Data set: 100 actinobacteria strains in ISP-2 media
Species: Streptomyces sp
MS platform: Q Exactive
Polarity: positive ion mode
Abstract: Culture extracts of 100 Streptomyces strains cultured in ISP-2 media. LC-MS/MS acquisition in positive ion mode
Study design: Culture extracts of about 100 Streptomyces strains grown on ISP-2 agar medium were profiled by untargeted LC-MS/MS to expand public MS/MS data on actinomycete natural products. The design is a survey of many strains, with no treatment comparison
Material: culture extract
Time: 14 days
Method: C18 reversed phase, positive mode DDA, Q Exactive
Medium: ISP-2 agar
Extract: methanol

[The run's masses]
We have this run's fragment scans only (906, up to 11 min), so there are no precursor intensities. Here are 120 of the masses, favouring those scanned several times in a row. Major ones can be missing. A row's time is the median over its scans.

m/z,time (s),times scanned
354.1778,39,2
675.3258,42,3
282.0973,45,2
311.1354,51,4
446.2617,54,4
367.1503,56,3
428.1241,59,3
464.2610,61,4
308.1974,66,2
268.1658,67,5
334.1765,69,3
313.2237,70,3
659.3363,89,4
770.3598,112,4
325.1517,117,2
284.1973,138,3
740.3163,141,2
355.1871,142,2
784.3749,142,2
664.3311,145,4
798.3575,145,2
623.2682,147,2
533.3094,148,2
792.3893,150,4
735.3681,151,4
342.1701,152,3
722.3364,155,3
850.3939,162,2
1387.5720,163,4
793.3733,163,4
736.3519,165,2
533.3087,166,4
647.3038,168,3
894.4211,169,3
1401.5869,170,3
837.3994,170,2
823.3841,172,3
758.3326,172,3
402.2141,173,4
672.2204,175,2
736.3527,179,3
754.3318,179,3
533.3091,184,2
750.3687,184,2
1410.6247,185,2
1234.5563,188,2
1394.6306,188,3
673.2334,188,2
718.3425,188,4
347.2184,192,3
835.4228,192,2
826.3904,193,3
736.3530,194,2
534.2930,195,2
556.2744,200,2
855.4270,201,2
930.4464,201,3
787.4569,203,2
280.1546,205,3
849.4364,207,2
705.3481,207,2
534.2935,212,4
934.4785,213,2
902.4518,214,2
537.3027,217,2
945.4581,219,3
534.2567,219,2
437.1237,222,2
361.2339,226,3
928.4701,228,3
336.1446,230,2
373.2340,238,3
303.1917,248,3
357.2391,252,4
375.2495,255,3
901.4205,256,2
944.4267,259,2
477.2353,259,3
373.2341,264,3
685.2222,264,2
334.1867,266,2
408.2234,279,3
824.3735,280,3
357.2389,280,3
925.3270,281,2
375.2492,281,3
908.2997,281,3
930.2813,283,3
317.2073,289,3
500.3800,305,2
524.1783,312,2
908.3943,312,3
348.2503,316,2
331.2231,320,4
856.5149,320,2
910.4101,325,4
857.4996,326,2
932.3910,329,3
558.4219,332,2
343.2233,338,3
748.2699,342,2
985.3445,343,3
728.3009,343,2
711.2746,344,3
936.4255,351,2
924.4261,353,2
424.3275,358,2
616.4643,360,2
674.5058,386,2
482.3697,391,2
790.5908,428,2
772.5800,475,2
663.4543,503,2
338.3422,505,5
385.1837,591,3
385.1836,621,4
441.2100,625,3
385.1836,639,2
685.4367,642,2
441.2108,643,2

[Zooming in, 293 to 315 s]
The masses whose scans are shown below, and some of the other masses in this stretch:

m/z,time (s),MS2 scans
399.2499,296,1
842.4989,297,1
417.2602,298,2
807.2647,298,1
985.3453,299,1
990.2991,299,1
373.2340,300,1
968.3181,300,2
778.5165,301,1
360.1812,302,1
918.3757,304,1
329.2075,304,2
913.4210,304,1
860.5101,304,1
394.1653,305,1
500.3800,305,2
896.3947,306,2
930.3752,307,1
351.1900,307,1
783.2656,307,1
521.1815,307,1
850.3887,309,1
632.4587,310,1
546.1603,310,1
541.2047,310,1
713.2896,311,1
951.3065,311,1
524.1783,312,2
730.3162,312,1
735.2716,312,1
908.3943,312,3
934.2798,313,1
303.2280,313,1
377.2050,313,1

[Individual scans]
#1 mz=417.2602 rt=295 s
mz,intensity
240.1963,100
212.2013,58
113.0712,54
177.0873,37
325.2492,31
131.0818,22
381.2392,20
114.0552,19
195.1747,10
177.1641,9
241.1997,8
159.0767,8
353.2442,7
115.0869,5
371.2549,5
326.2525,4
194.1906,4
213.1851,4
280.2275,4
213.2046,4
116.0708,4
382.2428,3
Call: Likely formula C20H36N2O7 ([M+H]+, ion C20H37N2O7+).
Peak formulas, by exact mass: 113.0712: C5H9N2O+; 114.0552: C5H8NO2+; 115.0869: C5H11N2O+; 131.0818: C5H11N2O2+; 159.0767: C6H11N2O3+; 177.0873: C6H13N2O4+; 177.1641: C13H21+; 194.1906: C13H24N+; 195.1747: C13H23O+; 212.2013: C13H26NO+; 240.1963: C14H26NO2+ (C6H11NO5 lost); 325.2492: C18H33N2O3+ (C2H4O4 lost); 353.2442: C19H33N2O4+ (CH2O2 + H2O lost); 371.2549: C19H35N2O5+ (CH2O2 lost); 381.2392: C20H33N2O5+ (2 H2O lost)

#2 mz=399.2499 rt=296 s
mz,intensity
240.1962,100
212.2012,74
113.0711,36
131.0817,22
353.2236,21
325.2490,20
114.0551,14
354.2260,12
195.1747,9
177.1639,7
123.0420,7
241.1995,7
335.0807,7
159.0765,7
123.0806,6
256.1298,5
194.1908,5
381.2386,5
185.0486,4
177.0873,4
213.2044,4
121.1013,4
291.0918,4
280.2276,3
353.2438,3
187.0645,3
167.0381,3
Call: Elutes with scan 1, and together they fit one molecule, C20H36N2O7, as [M+H]+ there and [M+H-H2O]+ here. That would make the ion C20H35N2O6+.
Peak formulas, by exact mass: 113.0711: C5H9N2O+; 114.0551: C5H8NO2+; 123.0806: C8H11O+; 131.0817: C5H11N2O2+; 159.0765: C6H11N2O3+; 177.1639: C13H21+; 194.1908: C13H24N+; 195.1747: C13H23O+; 212.2012: C13H26NO+ (C7H9NO5 lost); 240.1962: C14H26NO2+ (C6H9NO4 lost); 325.2490: C18H33N2O3+ (C2H2O3 lost); 354.2260: C19H32NO5+ (CH3NO lost); 381.2386: C20H33N2O5+ (H2O lost)

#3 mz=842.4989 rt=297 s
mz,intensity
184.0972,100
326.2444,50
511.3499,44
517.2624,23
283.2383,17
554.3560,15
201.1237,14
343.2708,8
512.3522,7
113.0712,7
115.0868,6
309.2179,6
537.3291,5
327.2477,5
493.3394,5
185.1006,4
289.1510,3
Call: Low-mass fragments fit 115.0868 C5H11N2O+, 113.0712 C5H9N2O+.

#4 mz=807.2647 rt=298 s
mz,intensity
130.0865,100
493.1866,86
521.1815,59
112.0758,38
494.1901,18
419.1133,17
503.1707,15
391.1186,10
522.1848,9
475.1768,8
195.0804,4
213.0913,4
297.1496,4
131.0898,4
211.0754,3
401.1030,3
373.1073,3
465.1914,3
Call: Low-mass fragments fit 130.0865 C6H12NO2+, 112.0758 C6H10NO+.

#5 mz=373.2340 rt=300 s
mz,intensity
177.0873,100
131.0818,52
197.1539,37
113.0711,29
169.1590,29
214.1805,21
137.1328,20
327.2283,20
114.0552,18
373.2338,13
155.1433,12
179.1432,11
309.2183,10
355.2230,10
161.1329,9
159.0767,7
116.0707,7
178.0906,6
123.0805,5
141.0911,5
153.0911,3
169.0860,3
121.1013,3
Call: Likely formula C18H32N2O6 ([M+H]+, ion C18H33N2O6+).
Peak formulas, by exact mass: 113.0711: C5H9N2O+; 114.0552: C5H8NO2+; 116.0707: C5H10NO2+; 123.0805: C8H11O+; 131.0818: C5H11N2O2+; 137.1328: C10H17+; 141.0911: C8H13O2+; 155.1433: C10H19O+; 159.0767: C6H11N2O3+; 161.1329: C12H17+; 169.1590: C11H21O+; 177.0873: C6H13N2O4+ (C12H20O2 lost); 179.1432: C12H19O+ (C6H14N2O5 lost); 197.1539: C12H21O2+ (C6H12N2O4 lost); 214.1805: C12H24NO2+ (C6H9NO4 lost); 309.2183: C17H29N2O3+ (CH2O2 + H2O lost); 327.2283: C17H31N2O4+ (CH2O2 lost); 355.2230: C18H31N2O5+ (H2O lost); 373.2338: C18H33N2O6+ precursor

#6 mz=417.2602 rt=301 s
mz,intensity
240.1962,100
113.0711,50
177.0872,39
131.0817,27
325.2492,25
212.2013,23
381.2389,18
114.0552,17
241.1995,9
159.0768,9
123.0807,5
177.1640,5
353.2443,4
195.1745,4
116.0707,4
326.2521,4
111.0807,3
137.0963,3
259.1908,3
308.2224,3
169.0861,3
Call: Likely formula C20H36N2O7 ([M+H]+, ion C20H37N2O7+).
Peak formulas, by exact mass: 113.0711: C5H9N2O+; 114.0552: C5H8NO2+; 123.0807: C8H11O+; 131.0817: C5H11N2O2+; 159.0768: C6H11N2O3+; 177.0872: C6H13N2O4+; 177.1640: C13H21+; 195.1745: C13H23O+; 212.2013: C13H26NO+; 240.1962: C14H26NO2+ (C6H11NO5 lost); 325.2492: C18H33N2O3+ (C2H4O4 lost); 353.2443: C19H33N2O4+ (CH2O2 + H2O lost); 381.2389: C20H33N2O5+ (2 H2O lost)

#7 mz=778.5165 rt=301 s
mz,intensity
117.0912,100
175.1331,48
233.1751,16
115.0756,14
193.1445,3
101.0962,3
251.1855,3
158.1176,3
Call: Low-mass fragments fit 117.0912 C6H13O2+, 115.0756 C6H11O2+.

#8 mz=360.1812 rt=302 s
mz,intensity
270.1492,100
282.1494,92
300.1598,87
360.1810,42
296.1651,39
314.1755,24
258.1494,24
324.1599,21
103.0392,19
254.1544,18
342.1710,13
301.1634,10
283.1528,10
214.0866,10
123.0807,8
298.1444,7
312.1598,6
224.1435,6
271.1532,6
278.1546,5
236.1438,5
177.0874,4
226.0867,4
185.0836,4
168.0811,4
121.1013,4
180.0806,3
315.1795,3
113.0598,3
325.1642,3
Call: Likely formula C20H25NO5 ([M+H]+, ion C20H26NO5+).
Peak formulas, by exact mass: 103.0392: C4H7O3+; 123.0807: C8H11O+; 214.0866: C13H12NO2+ (C7H14O3 lost); 224.1435: C16H18N+ (C4H8O5 lost); 226.0867: C14H12NO2+ (C6H14O3 lost); 236.1438: C17H18N+ (C3H8O5 lost); 254.1544: C17H20NO+ (C3H6O4 lost); 258.1494: C16H20NO2+ (C4H6O3 lost); 270.1492: C17H20NO2+ (C3H6O3 lost); 278.1546: C19H20NO+; 282.1494: C18H20NO2+ (C2H6O3 lost); 296.1651: C19H22NO2+ (CH2O2 + H2O lost); 298.1444: C18H20NO3+ (C2H6O2 lost); 300.1598: C18H22NO3+ (C2H4O2 lost); 312.1598: C19H22NO3+ (CH4O2 lost); 314.1755: C19H24NO3+ (CH2O2 lost); 324.1599: C20H22NO3+ (2 H2O lost); 342.1710: C20H24NO4+ (H2O lost); 360.1810: C20H26NO5+ precursor

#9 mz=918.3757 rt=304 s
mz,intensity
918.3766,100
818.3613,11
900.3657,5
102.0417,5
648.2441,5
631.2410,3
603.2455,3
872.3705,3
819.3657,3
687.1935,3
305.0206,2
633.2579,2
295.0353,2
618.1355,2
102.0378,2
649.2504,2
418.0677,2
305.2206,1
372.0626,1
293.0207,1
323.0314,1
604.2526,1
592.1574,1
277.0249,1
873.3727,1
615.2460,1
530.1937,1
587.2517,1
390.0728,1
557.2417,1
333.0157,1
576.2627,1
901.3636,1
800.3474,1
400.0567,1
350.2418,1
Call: Neutral losses: H2O to 900.3657, CH2O2 to 872.3705.

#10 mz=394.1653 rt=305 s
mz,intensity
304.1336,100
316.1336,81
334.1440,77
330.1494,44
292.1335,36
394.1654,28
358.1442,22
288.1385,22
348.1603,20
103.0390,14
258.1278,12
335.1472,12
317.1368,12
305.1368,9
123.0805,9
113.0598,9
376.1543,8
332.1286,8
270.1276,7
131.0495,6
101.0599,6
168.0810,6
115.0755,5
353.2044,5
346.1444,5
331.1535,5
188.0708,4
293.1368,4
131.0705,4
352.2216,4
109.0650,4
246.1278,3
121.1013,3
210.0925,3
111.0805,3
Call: Likely formula C23H23NO5 ([M+H]+, ion C23H24NO5+).
Peak formulas, by exact mass: 101.0599: C5H9O2+; 103.0390: C4H7O3+; 113.0598: C6H9O2+; 115.0755: C6H11O2+; 123.0805: C8H11O+; 131.0495: C9H7O+; 131.0705: C6H11O3+; 168.0810: C12H10N+; 188.0708: C11H10NO2+; 258.1278: C19H16N+ (C4H8O5 lost); 270.1276: C20H16N+ (C3H8O5 lost); 288.1385: C20H18NO+ (C3H6O4 lost); 292.1335: C19H18NO2+ (C4H6O3 lost); 304.1336: C20H18NO2+ (C3H6O3 lost); 316.1336: C21H18NO2+ (C2H6O3 lost); 330.1494: C22H20NO2+ (CH2O2 + H2O lost); 332.1286: C21H18NO3+ (C2H6O2 lost); 334.1440: C21H20NO3+ (C2H4O2 lost); 346.1444: C22H20NO3+ (CH4O2 lost); 348.1603: C22H22NO3+ (CH2O2 lost); 358.1442: C23H20NO3+ (2 H2O lost); 376.1543: C23H22NO4+ (H2O lost); 394.1654: C23H24NO5+ precursor

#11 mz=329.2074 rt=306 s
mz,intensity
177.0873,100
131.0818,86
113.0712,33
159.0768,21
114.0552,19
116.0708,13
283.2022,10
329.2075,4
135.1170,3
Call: Likely formula C16H28N2O5 ([M+H]+, ion C16H29N2O5+). Likely class: Carboxylic acids and derivatives.
Peak formulas, by exact mass: 113.0712: C5H9N2O+; 114.0552: C5H8NO2+; 116.0708: C5H10NO2+; 131.0818: C5H11N2O2+ (C11H18O3 lost); 159.0768: C6H11N2O3+ (C10H18O2 lost); 177.0873: C6H13N2O4+ (C10H16O lost); 283.2022: C15H27N2O3+ (CH2O2 lost); 329.2075: C16H29N2O5+ precursor

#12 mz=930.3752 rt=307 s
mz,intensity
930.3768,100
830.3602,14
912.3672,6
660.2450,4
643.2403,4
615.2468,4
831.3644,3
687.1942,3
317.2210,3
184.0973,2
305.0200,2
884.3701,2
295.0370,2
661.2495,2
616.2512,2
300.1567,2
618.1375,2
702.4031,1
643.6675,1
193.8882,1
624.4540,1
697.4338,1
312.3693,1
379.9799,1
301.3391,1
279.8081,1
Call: Neutral losses: H2O to 912.3672, CH2O2 to 884.3701.

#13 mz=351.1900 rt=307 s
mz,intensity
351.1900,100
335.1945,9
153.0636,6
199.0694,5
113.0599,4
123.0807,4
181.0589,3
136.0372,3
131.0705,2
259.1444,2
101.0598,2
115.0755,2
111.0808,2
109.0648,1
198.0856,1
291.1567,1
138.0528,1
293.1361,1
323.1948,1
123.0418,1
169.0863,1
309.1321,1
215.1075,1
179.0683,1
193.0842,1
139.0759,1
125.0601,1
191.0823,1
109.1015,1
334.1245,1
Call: Comes out with scan 11, and together they fit one molecule, C16H28N2O5, as [M+H]+ there and [M+Na]+ here. That would make the ion C16H28N2NaO5+.
Peak formulas, by exact mass: 101.0598: C5H9O2+; 109.0648: C7H9O+; 109.1015: C8H13+; 111.0808: C7H11O+; 113.0599: C6H9O2+; 115.0755: C6H11O2+; 123.0418: C5H8NaO2+; 123.0807: C8H11O+; 125.0601: C7H9O2+; 131.0705: C6H11O3+; 136.0372: C5H7NNaO2+; 138.0528: C5H9NNaO2+; 139.0759: C8H11O2+; 153.0636: C5H10N2NaO2+ (C11H18O3 lost); 169.0863: C9H13O3+ (C7H15N2NaO2 lost); 179.0683: C8H12NaO3+ (C8H16N2O2 lost); 181.0589: C6H10N2NaO3+ (C10H18O2 lost); 193.0842: C9H14NaO3+ (C7H14N2O2 lost); 199.0694: C6H12N2NaO4+ (C10H16O lost); 215.1075: C14H15O2+; 259.1444: C15H19N2O2+; 291.1567: C15H24NaO4+ (CH4N2O lost); 293.1361: C14H22NaO5+ (C2H6N2 lost); 323.1948: C15H28N2NaO4+ (CO lost); 351.1900: C16H28N2NaO5+ precursor

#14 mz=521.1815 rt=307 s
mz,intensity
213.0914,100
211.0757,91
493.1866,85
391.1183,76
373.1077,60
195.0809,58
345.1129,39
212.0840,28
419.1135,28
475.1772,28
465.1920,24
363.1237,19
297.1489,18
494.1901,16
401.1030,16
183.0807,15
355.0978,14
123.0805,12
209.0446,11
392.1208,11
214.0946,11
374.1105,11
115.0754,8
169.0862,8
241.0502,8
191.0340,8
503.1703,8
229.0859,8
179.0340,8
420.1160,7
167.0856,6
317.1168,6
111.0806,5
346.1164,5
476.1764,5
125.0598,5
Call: Ion formula probably C29H29O9+.
Peak formulas, by exact mass: 111.0806: C7H11O+; 115.0754: C6H11O2+; 123.0805: C8H11O+; 125.0598: C7H9O2+; 167.0856: C13H11+; 169.0862: C9H13O3+; 179.0340: C9H7O4+; 183.0807: C13H11O+; 191.0340: C10H7O4+; 195.0809: C14H11O+; 209.0446: C10H9O5+; 211.0757: C14H11O2+; 212.0840: C14H12O2+•; 213.0914: C14H13O2+; 229.0859: C14H13O3+; 241.0502: C14H9O4+; 297.1489: C19H21O3+; 317.1168: C21H17O3+; 345.1129: C22H17O4+ (C7H12O5 lost); 355.0978: C23H15O4+ (C6H14O5 lost); 363.1237: C22H19O5+ (C7H10O4 lost); 373.1077: C23H17O5+ (C6H12O4 lost); 391.1183: C23H19O6+ (C6H10O3 lost); 401.1030: C24H17O6+ (C5H12O3 lost); 419.1135: C24H19O7+ (C5H10O2 lost); 465.1920: C27H29O7+ (C2O2 lost); 475.1772: C28H27O7+ (CH2O2 lost); 493.1866: C28H29O8+ (CO lost); 503.1703: C29H27O8+ (H2O lost)
Candidates for C29H28O9 [M+H]+, with the chance of each: Jadomycin Abu, CCC1C(=O)OC2c3cc(C)cc(O)c3C3=C(C(=O)c4c(OC5CC(O)C(O)C(C)O5)cccc4C3=O)C12, p=0.18; something else, p=0.82

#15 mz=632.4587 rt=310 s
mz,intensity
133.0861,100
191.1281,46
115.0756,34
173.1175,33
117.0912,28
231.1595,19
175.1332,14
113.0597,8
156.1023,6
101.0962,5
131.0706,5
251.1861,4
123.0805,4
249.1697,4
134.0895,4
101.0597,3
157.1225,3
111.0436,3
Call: Likely formula C30H62O12 ([M+NH4]+, ion C30H66NO12+).
Peak formulas, by exact mass: 101.0962: C6H13O+; 113.0597: C6H9O2+; 115.0756: C6H11O2+; 117.0912: C6H13O2+; 123.0805: C8H11O+; 131.0706: C6H11O3+; 133.0861: C6H13O3+; 156.1023: C8H14NO2+; 173.1175: C9H17O3+; 175.1332: C9H19O3+; 191.1281: C9H19O4+; 231.1595: C12H23O4+; 251.1861: C12H27O5+

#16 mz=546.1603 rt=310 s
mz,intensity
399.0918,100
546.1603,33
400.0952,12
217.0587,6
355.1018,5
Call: Ranked ion formulas (unconfirmed): C26H28NO12+, score 0.70. Assuming C26H28NO12+: fragments: 399.0918 C17H19O11+, 355.1018 C16H19O9+.

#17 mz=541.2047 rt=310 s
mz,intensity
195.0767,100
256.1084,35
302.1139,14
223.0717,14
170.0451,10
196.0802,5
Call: No annotation.

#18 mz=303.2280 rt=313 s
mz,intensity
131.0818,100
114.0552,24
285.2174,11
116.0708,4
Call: Ion C15H31N2O4+; neutral C15H30N2O4, RDBE 2; structure open.
Peak formulas, by exact mass: 114.0552: C5H8NO2+ (C10H23NO2 lost); 116.0708: C5H10NO2+ (C10H21NO2 lost); 131.0818: C5H11N2O2+ (C10H20O2 lost); 285.2174: C15H29N2O3+ (H2O lost)

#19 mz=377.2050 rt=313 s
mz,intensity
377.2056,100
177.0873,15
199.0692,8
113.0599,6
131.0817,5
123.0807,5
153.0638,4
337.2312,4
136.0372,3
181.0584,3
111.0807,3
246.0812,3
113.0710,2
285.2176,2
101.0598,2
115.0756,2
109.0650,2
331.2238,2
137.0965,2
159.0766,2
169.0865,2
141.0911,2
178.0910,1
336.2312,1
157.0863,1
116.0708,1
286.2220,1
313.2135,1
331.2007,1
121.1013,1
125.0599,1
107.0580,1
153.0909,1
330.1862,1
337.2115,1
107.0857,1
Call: Low-mass fragments fit 159.0766 C6H11N2O3+, 157.0863 C8H13O3+, 141.0911 C8H13O2+, 137.0965 C9H13O+, 131.0817 C5H11N2O2+, 125.0599 C7H9O2+, 123.0807 C8H11O+, 121.1013 C9H13+, 116.0708 C5H10NO2+, 115.0756 C6H11O2+, 113.0710 C5H9N2O+, 113.0599 C6H9O2+, 111.0807 C7H11O+, 109.0650 C7H9O+, 107.0857 C8H11+, 101.0598 C5H9O2+.

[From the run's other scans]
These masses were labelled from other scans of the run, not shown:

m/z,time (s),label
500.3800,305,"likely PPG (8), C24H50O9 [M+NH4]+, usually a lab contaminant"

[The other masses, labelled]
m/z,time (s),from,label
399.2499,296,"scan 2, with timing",probably [M+H-H2O]+ of the molecule that gives 417.2602 (C20H36N2O7)
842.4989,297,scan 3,unlabelled
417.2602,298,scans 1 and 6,probably C20H36N2O7 [M+H]+
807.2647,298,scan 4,unlabelled
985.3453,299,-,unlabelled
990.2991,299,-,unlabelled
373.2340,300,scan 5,probably C18H32N2O6 [M+H]+
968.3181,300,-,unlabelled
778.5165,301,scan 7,unlabelled
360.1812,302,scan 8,probably C20H25NO5 [M+H]+
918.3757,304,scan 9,unlabelled
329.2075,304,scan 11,probably C16H28N2O5 [M+H]+
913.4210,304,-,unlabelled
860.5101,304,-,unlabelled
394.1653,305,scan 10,probably C23H23NO5 [M+H]+
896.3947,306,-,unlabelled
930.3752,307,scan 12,unlabelled
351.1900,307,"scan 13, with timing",probably [M+Na]+ of the molecule that gives 329.2075 (C16H28N2O5)
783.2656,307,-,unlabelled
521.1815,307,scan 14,tentatively C29H29O9+
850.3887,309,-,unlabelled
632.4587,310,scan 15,probably C30H62O12 [M+NH4]+
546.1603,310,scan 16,unlabelled
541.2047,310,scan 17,unlabelled
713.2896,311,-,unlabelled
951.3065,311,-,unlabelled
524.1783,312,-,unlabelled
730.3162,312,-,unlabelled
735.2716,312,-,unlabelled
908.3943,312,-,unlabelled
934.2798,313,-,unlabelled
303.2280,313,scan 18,C15H31N2O4+
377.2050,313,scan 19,unlabelled

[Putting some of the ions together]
- At 298 s, 2 masses probably come from one molecule, C20H36N2O7: 417.2602 [M+H]+ and 399.2499 [M+H-H2O]+.
- At 304 s, 2 masses probably come from one molecule, C16H28N2O5: 329.2075 [M+H]+ and 351.1900 [M+Na]+.